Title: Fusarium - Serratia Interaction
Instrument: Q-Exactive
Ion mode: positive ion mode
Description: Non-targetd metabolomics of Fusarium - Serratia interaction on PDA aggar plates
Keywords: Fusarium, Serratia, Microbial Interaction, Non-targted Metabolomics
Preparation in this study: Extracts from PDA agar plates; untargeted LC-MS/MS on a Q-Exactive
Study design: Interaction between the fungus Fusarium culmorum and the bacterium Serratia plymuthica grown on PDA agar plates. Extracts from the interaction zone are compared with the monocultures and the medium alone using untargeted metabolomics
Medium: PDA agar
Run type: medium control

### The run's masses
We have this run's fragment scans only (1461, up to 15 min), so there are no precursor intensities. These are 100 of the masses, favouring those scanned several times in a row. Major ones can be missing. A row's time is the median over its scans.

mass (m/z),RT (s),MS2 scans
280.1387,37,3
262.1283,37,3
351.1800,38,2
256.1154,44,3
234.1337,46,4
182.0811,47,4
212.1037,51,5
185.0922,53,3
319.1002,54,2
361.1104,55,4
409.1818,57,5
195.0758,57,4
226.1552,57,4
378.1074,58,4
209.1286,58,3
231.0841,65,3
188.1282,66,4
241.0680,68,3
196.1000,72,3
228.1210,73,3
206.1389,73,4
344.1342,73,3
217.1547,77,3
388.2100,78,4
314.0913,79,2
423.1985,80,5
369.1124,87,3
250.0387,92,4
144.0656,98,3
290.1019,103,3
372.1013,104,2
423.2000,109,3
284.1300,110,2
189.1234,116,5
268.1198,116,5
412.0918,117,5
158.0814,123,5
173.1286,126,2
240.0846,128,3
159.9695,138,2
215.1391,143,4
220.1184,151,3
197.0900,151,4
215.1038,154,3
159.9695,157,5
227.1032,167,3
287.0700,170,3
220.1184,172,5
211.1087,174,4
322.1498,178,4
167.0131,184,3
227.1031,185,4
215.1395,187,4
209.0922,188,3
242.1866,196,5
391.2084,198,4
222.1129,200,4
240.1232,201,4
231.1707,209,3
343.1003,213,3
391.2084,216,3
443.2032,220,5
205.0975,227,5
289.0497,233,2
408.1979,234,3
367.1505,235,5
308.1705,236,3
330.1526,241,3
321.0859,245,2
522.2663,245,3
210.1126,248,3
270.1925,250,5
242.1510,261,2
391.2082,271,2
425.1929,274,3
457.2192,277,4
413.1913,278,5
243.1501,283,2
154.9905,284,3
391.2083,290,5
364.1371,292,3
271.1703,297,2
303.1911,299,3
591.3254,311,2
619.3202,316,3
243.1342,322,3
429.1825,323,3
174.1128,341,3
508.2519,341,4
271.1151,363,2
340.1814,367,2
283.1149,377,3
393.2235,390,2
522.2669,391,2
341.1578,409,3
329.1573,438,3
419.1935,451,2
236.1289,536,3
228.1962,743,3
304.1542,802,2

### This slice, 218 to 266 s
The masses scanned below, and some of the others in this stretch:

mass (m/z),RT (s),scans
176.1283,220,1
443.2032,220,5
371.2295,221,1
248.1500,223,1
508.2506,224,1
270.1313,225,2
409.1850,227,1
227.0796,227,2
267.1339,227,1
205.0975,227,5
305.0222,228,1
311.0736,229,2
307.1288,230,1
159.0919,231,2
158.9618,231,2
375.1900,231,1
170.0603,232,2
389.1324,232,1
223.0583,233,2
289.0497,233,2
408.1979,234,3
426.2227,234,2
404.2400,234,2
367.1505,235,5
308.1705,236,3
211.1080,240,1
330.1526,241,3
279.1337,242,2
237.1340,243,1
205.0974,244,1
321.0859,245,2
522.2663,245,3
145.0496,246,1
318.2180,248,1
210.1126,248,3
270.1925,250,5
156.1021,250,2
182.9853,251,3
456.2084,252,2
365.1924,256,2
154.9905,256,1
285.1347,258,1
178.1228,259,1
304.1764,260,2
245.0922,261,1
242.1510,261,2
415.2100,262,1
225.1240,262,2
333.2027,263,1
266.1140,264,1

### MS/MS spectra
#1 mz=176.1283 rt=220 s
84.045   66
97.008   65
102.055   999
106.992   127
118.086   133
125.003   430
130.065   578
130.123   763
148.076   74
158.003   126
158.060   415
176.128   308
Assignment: Likely formula C8H17NO3 ([M+H]+, ion C8H18NO3+). Confidence 0.98. Class: Carboxylic acids and derivatives.
Peak assignments: 84.045 C4H6NO+; 102.055 C4H8NO2+ (loss of C4H10O); 118.086 C5H12NO2+ (loss of C3H6O); 130.123 C7H16NO+ (loss of CH2O2); 176.128 C8H18NO3+ precursor

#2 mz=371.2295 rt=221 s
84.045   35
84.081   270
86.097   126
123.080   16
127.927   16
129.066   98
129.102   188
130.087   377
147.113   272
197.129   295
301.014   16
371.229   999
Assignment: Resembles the [M+H]+ spectrum of PyroGlu-Pro-Lys (NCCCCC(NC(=O)C1CCCN1C(=O)C1CCC(=O)N1)C(=O)O, m/z 355.1976); the precursor differs by +CH4. 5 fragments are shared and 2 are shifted. So [M+H]+ of C17H30N4O5. The link is tentative.
Peak assignments: 84.045 C4H6NO+; 84.081 C5H10N+; 86.097 C5H12N+; 129.102 C6H13N2O+; 130.087 C6H12NO2+; 147.113 C6H15N2O2+; 197.129 C10H17N2O2+; 371.229 C17H31N4O5+ precursor

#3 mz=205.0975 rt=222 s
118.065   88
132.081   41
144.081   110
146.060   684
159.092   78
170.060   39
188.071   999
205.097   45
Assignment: Tryptophan, C11H12N2O2, [M+H]+, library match (level 2). SMILES NC(Cc1c[nH]c2ccccc12)C(=O)O The spectrum does not separate it from O=C(O)CNCc1c[nH]c2ccccc12. Compound class: Organoheterocyclic compounds / Indoles and derivatives.
Peak assignments: 118.065 C8H8N+ (loss of C3H5NO2); 132.081 C9H10N+ (loss of C2H3NO2); 144.081 C10H10N+ (loss of CH3NO2); 146.060 C9H8NO+ (loss of C2H5NO); 159.092 C10H11N2+ (loss of CH2O2); 170.060 C11H8NO+ (loss of H2O + NH3); 188.071 C11H10NO2+ (loss of NH3); 205.097 C11H13N2O2+ precursor

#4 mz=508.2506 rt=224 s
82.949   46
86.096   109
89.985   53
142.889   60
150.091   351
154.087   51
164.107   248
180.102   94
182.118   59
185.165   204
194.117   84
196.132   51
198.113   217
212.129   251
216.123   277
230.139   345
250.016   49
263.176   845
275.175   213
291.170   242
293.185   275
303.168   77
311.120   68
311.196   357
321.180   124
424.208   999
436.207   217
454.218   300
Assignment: Likely formula C21H37N3O11 ([M+H]+, ion C21H38N3O11+). Confidence 0.88.
Peak assignments: 86.096 C5H12N+; 150.091 C9H12NO+; 154.087 C8H12NO2+; 164.107 C10H14NO+; 180.102 C10H14NO2+; 182.118 C10H16NO2+; 185.165 C10H21N2O+; 194.117 C11H16NO2+; 196.132 C11H18NO2+; 198.113 C10H16NO3+; 212.129 C11H18NO3+; 216.123 C10H18NO4+; 230.139 C11H20NO4+; 263.176 C15H23N2O2+; 275.175 C16H23N2O2+; 293.185 C16H25N2O3+; 311.196 C16H27N2O4+; 424.208 C20H30N3O7+; 436.207 C21H30N3O7+; 454.218 C21H32N3O8+ (loss of 3 H2O)

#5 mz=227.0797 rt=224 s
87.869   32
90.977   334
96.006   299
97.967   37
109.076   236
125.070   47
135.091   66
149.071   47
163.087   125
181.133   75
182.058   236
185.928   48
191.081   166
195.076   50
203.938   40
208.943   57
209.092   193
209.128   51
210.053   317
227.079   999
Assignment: Elutes with scan 3, and the two masses fit one molecule, C11H12N2O2, as [M+H]+ there and [M+Na]+ here. That would make the ion C11H12N2NaO2+.
Ranked candidates for C11H12N2O2 [M+Na]+: 39% Tryptophan, NC(Cc1c[nH]c2ccccc12)C(=O)O; 61% none of these
Peak assignments: 96.006 C2H3NNaO2+; 109.076 C6H9N2+; 125.070 C6H9N2O+; 135.091 C8H11N2+ (loss of C3HNaO2); 149.071 C8H9N2O+ (loss of C3H3NaO); 163.087 C9H11N2O+ (loss of C2HNaO); 182.058 C10H9NNaO+ (loss of CH3NO); 191.081 C10H11N2O2+ (loss of CHNa); 210.053 C11H9NNaO2+ (loss of NH3); 227.079 C11H12N2NaO2+ precursor

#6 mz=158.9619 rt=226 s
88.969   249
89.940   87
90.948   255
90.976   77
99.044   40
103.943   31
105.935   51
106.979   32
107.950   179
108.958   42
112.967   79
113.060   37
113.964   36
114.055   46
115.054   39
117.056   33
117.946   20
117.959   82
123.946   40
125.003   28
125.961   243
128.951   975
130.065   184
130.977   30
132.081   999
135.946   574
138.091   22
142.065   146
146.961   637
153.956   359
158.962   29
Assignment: Reads as salt cluster ion. Confidence 0.80.

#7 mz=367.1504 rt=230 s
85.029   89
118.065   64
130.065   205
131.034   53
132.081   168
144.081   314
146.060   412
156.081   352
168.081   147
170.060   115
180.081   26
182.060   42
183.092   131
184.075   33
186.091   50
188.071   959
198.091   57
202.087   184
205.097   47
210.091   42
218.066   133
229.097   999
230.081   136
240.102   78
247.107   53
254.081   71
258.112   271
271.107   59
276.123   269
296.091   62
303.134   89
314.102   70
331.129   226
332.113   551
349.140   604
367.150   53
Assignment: Tentative: 1-beta-D-Glucopyranosyl-L-tryptophan (C17H22N2O7, [M+H]+), NC(Cc1cn(C2OC(CO)C(O)C(O)C2O)c2ccccc12)C(=O)O, or a close isomer. (Nucleosides, nucleotides, and analogues > Nucleoside and nucleotide analogues).
Peak assignments: 85.029 C4H5O2+; 118.065 C8H8N+; 130.065 C9H8N+; 132.081 C9H10N+; 144.081 C10H10N+; 146.060 C9H8NO+; 156.081 C11H10N+; 168.081 C12H10N+; 170.060 C11H8NO+; 180.081 C13H10N+; 182.060 C12H8NO+; 183.092 C12H11N2+; 186.091 C12H12NO+; 188.071 C11H10NO2+; 198.091 C13H12NO+; 202.087 C12H12NO2+; 210.091 C14H12NO+; 218.066 C8H12NO6+; 229.097 C13H13N2O2+; 230.081 C13H12NO3+; 240.102 C15H14NO2+; 258.112 C15H16NO3+; 276.123 C15H18NO4+ (loss of C2H5NO3); 303.134 C16H19N2O4+ (loss of CH2O2 + H2O); 314.102 C17H16NO5+ (loss of 2 H2O + NH3); 332.113 C17H18NO6+ (loss of H2O + NH3); 367.150 C17H23N2O7+ precursor

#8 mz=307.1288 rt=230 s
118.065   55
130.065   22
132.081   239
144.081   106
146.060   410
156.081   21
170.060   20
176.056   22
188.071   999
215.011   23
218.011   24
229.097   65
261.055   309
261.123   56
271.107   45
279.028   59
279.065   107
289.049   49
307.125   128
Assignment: Likely formula C15H18N2O5 ([M+H]+, ion C15H19N2O5+). Confidence 0.97. Class: Carboxylic acids and derivatives.
Peak assignments: 118.065 C8H8N+; 132.081 C9H10N+; 144.081 C10H10N+; 146.060 C9H8NO+; 188.071 C11H10NO2+; 229.097 C13H13N2O2+ (loss of C2H6O3); 261.123 C14H17N2O3+ (loss of CH2O2); 271.107 C15H15N2O3+ (loss of 2 H2O)

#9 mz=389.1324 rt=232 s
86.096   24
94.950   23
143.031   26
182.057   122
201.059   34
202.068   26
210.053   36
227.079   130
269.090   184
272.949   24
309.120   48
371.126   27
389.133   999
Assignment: Elutes with scan 7, and together they fit one molecule, C17H22N2O7, as [M+H]+ there and [M+Na]+ here. That would make the ion C17H22N2NaO7+.
Ranked candidates for C17H22N2O7 [M+Na]+: 20% O=CC(NC(Cc1c[nH]c2ccccc12)C(=O)O)C(O)C(O)C(O)CO (in silico); 7% O=C(O)C(Cc1c[nH]c2ccccc12)NCC(=O)C(O)C(O)C(O)CO; 73% none of these
Peak assignments: 86.096 C5H12N+; 182.057 C10H9NNaO+; 202.068 C6H13NNaO5+; 210.053 C11H9NNaO2+; 227.079 C11H12N2NaO2+; 309.120 C16H18N2NaO3+ (loss of CH4O4); 389.133 C17H22N2NaO7+ precursor

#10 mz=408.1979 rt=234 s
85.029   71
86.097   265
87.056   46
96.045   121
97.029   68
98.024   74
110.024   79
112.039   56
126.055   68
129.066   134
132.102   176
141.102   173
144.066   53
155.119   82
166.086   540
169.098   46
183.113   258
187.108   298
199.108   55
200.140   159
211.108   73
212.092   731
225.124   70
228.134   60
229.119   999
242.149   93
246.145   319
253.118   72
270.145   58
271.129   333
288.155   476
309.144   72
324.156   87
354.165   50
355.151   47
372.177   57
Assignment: Likely formula C16H29N3O9 ([M+H]+, ion C16H30N3O9+). Confidence 1.00.
Ranked candidates for C16H29N3O9 [M+H]+: 11% CC(C)CC(NC(=O)C(N)CC(=O)NC1OC(CO)C(O)C(O)C1O)C(=O)O (in silico); 4% CCC(C)C(NC(=O)C(N)CC(=O)NC1OC(CO)C(O)C(O)C1O)C(=O)O (in silico); 85% none of these
Peak assignments: 85.029 C4H5O2+; 86.097 C5H12N+; 87.056 C3H7N2O+; 96.045 C5H6NO+; 97.029 C5H5O2+; 98.024 C4H4NO2+; 110.024 C5H4NO2+; 112.039 C5H6NO2+; 126.055 C6H8NO2+; 129.066 C5H9N2O2+; 132.102 C6H14NO2+; 141.102 C7H13N2O+; 144.066 C6H10NO3+; 155.119 C8H15N2O+; 166.086 C9H12NO2+; 169.098 C8H13N2O2+; 183.113 C9H15N2O2+; 187.108 C8H15N2O3+; 199.108 C9H15N2O3+; 200.140 C9H18N3O2+; 211.108 C10H15N2O3+; 212.092 C10H14NO4+; 225.124 C11H17N2O3+; 228.134 C10H18N3O3+; 229.119 C10H17N2O4+; 242.149 C11H20N3O3+; 246.145 C10H20N3O4+; 270.145 C12H20N3O4+; 271.129 C12H19N2O5+; 288.155 C12H22N3O5+; 309.144 C15H21N2O5+; 324.156 C15H22N3O5+; 354.165 C16H24N3O6+ (loss of 3 H2O); 355.151 C16H23N2O7+ (loss of 2 H2O + NH3); 372.177 C16H26N3O7+ (loss of 2 H2O)

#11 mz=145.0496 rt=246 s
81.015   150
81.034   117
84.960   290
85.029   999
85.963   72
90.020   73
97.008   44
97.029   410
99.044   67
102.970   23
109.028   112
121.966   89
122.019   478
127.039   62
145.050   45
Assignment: Tentative composition C6H9O4+. May be an in-source fragment. Confidence 0.90.
Peak assignments: 81.034 C5H5O+ (loss of CH2O2 + H2O); 85.029 C4H5O2+ (loss of C2H4O2); 97.029 C5H5O2+ (loss of CH4O2); 99.044 C5H7O2+ (loss of CH2O2); 109.028 C6H5O2+ (loss of 2 H2O); 127.039 C6H7O3+ (loss of H2O); 145.050 C6H9O4+ precursor

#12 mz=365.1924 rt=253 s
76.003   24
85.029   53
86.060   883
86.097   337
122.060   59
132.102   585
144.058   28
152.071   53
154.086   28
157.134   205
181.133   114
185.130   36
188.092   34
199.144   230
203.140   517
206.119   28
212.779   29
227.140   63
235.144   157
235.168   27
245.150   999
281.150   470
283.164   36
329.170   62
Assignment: Likely formula C15H28N2O8 ([M+H]+, ion C15H29N2O8+). Confidence 0.93. Class: Carboxylic acids and derivatives.
Peak assignments: 85.029 C4H5O2+; 86.060 C4H8NO+; 86.097 C5H12N+; 122.060 C7H8NO+; 132.102 C6H14NO2+; 152.071 C8H10NO2+; 157.134 C8H17N2O+; 181.133 C10H17N2O+; 199.144 C10H19N2O2+; 203.140 C9H19N2O3+; 227.140 C11H19N2O3+; 235.144 C13H19N2O2+; 245.150 C11H21N2O4+; 281.150 C14H21N2O4+; 329.170 C15H25N2O6+ (loss of 2 H2O)

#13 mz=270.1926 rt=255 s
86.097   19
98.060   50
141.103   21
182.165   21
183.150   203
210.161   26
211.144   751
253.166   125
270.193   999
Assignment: Tentatively cyclo(L-Leu-Arg), CC(C)CC1NC(=O)C(CCCNC(=N)N)NC1=O or a related isomer (C12H23N5O2, [M+H]+). Confidence 0.51. Class: Carboxylic acids and derivatives.
Ranked candidates for C12H23N5O2 [M+H]+: 36% cyclo(L-Leu-Arg), CC(C)CC1NC(=O)C(CCCNC(=N)N)NC1=O; 8% CCC(C)C1NC(=O)C(CCCNC(=N)N)NC1=O (in silico); 56% none of these
Peak assignments: 98.060 C5H8NO+; 183.150 C10H19N2O+ (loss of C2H5N3O); 211.144 C11H19N2O2+ (loss of CH5N3); 253.166 C12H21N4O2+ (loss of NH3); 270.193 C12H24N5O2+ precursor

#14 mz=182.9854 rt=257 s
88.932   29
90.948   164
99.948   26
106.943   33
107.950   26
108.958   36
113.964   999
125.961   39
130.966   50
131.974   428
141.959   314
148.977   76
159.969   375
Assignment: Likely iron adduct ion: FeC5H7N2O2+. Confidence 0.91.

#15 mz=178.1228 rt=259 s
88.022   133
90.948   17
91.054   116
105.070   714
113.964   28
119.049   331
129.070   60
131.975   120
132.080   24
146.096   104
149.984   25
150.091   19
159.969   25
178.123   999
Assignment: Likely formula C11H15NO ([M+H]+, ion C11H16NO+). Confidence 0.96.
Peak assignments: 91.054 C7H7+ (loss of C4H9NO); 105.070 C8H9+ (loss of C3H7NO); 119.049 C8H7O+ (loss of C3H9N); 129.070 C10H9+; 146.096 C10H12N+ (loss of CH4O); 178.123 C11H16NO+ precursor

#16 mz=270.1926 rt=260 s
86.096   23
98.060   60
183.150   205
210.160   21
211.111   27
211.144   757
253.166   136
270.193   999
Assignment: Tentatively cyclo(L-Leu-Arg), CC(C)CC1NC(=O)C(CCCNC(=N)N)NC1=O or a related isomer (C12H23N5O2, [M+H]+). Confidence 0.51. Class: Carboxylic acids and derivatives.
Ranked candidates for C12H23N5O2 [M+H]+: 36% cyclo(L-Leu-Arg), CC(C)CC1NC(=O)C(CCCNC(=N)N)NC1=O; 8% CCC(C)C1NC(=O)C(CCCNC(=N)N)NC1=O (in silico); 56% none of these
Peak assignments: 98.060 C5H8NO+; 183.150 C10H19N2O+ (loss of C2H5N3O); 211.144 C11H19N2O2+ (loss of CH5N3); 253.166 C12H21N4O2+ (loss of NH3); 270.193 C12H24N5O2+ precursor

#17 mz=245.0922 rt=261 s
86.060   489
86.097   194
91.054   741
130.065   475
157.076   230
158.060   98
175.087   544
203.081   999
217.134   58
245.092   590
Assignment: Likely formula C13H12N2O3 ([M+H]+, ion C13H13N2O3+). Confidence 0.75.
Ranked candidates for C13H12N2O3 [M+H]+: 48% 1-acetyl-3-benzylidenepiperazine-2,5-dione, CC(=O)N1CC(=O)NC(=Cc2ccccc2)C1=O; 52% none of these
Peak assignments: 86.060 C4H8NO+; 91.054 C7H7+; 130.065 C9H8N+; 157.076 C10H9N2+ (loss of C3H4O3); 158.060 C10H8NO+ (loss of C3H5NO2); 175.087 C10H11N2O+ (loss of C3H2O2); 203.081 C11H11N2O2+ (loss of C2H2O); 245.092 C13H13N2O3+ precursor

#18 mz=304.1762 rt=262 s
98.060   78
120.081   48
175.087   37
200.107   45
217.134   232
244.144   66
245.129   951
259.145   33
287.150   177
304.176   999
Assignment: [M+H]+ of C15H21N5O2; probably N=C(N)NCCCC1NC(=O)C(Cc2ccccc2)NC1=O or a near isomer. Confidence 0.74. Class: Carboxylic acids and derivatives.
Peak assignments: 98.060 C5H8NO+; 120.081 C8H10N+; 200.107 C13H14NO+; 217.134 C13H17N2O+ (loss of C2H5N3O); 244.144 C14H18N3O+ (loss of CH4N2O); 245.129 C14H17N2O2+ (loss of CH5N3); 287.150 C15H19N4O2+ (loss of NH3); 304.176 C15H22N5O2+ precursor

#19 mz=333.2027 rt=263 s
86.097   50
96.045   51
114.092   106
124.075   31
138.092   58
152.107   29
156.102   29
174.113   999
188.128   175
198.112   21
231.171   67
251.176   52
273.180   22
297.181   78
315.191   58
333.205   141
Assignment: Likely formula C15H28N2O6 ([M+H]+, ion C15H29N2O6+). Confidence 0.99.
Peak assignments: 86.097 C5H12N+; 96.045 C5H6NO+; 114.092 C6H12NO+; 138.092 C8H12NO+; 174.113 C8H16NO3+; 188.128 C9H18NO3+; 231.171 C11H23N2O3+; 251.176 C14H23N2O2+; 297.181 C15H25N2O4+ (loss of 2 H2O); 315.191 C15H27N2O5+ (loss of H2O); 333.205 C15H29N2O6+ precursor

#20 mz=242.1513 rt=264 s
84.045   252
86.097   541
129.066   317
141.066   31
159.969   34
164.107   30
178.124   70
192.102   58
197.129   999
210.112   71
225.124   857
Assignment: Tentatively CC(C)CC1NC(=O)C(CCC(N)=O)NC1=O or a related isomer (C11H19N3O3, [M+H]+). Confidence 0.63. Class: Carboxylic acids and derivatives.
Peak assignments: 84.045 C4H6NO+; 86.097 C5H12N+; 129.066 C5H9N2O2+; 197.129 C10H17N2O2+ (loss of CH3NO); 225.124 C11H17N2O3+ (loss of NH3)

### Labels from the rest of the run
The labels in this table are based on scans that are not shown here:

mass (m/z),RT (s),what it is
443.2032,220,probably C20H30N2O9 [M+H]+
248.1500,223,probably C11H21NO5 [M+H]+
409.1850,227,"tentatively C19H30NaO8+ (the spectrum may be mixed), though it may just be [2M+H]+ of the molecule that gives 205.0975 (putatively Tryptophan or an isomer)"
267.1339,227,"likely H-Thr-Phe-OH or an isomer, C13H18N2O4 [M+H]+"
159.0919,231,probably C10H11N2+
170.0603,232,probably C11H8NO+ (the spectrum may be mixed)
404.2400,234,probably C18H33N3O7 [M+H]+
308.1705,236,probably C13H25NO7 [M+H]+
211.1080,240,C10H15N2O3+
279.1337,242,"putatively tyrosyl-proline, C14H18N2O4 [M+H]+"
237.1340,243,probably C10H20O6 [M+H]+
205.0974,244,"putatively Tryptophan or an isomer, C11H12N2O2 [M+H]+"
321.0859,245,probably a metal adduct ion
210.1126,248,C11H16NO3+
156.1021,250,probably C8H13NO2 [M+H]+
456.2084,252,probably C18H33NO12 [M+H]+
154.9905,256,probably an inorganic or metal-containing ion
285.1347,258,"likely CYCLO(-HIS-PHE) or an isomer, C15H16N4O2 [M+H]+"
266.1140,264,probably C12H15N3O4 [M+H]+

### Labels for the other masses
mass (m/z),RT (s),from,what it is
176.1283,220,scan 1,probably C8H17NO3 [M+H]+
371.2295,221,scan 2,probably C17H30N4O5 [M+H]+
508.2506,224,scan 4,probably C21H37N3O11 [M+H]+
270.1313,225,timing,probably [M+Na]+ of the molecule that gives 248.1500 (C11H21NO5)
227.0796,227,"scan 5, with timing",probably [M+Na]+ of the molecule that gives 205.0975 (putatively Tryptophan or an isomer)
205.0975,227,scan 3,"putatively Tryptophan or an isomer, C11H12N2O2 [M+H]+"
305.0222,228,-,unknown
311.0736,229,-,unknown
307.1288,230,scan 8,probably C15H18N2O5 [M+H]+
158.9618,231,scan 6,probably a salt cluster ion
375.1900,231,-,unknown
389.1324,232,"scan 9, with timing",probably [M+Na]+ of the molecule that gives 367.1505 (tentatively 1-beta-D-Glucopyranosyl-L-tryptophan or an isomer)
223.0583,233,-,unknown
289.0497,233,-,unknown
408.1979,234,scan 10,probably C16H29N3O9 [M+H]+
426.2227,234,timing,probably [M+Na]+ of the molecule that gives 404.2400 (C18H33N3O7)
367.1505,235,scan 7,"tentatively 1-beta-D-Glucopyranosyl-L-tryptophan or an isomer, C17H22N2O7 [M+H]+"
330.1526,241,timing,probably [M+Na]+ of the molecule that gives 308.1705 (C13H25NO7)
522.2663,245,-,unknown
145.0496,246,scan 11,tentatively C6H9O4+
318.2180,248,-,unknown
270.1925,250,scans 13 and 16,"tentatively cyclo(L-Leu-Arg) or an isomer, C12H23N5O2 [M+H]+"
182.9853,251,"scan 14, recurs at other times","probably an iron adduct ion (perhaps background, or a peak's tail)"
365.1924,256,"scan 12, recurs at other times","probably C15H28N2O8 [M+H]+ (perhaps background, or a peak's tail)"
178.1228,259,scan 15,probably C11H15NO [M+H]+
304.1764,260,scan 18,"likely N=C(N)NCCCC1NC(=O)C(Cc2ccccc2)NC1=O or an isomer, C15H21N5O2 [M+H]+"
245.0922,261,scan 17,probably C13H12N2O3 [M+H]+
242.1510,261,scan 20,"tentatively CC(C)CC1NC(=O)C(CCC(N)=O)NC1=O or an isomer, C11H19N3O3 [M+H]+"
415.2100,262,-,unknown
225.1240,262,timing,probably [M+H-NH3]+ of the molecule that gives 242.1510 (tentatively CC(C)CC1NC(=O)C(CCC(N)=O)NC1=O or an isomer)
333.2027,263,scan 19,probably C15H28N2O6 [M+H]+

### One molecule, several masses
- At 223 s, 2 masses probably come from one molecule, C11H21NO5: 248.1500 [M+H]+ and 270.1313 [M+Na]+.
- At 227 s, 2 masses probably come from one molecule, putatively Tryptophan or an isomer (C11H12N2O2): 205.0975 [M+H]+ and 227.0796 [M+Na]+.
- At 234 s, 2 masses probably come from one molecule, C18H33N3O7: 404.2400 [M+H]+ and 426.2227 [M+Na]+.
- At 235 s, 2 masses probably come from one molecule, tentatively 1-beta-D-Glucopyranosyl-L-tryptophan or an isomer (C17H22N2O7): 367.1505 [M+H]+ and 389.1324 [M+Na]+.
- At 236 s, 2 masses probably come from one molecule, C13H25NO7: 308.1705 [M+H]+ and 330.1526 [M+Na]+.
- At 261 s, 2 masses probably come from one molecule, tentatively CC(C)CC1NC(=O)C(CCC(N)=O)NC1=O or an isomer (C11H19N3O3): 242.1510 [M+H]+ and 225.1240 [M+H-NH3]+.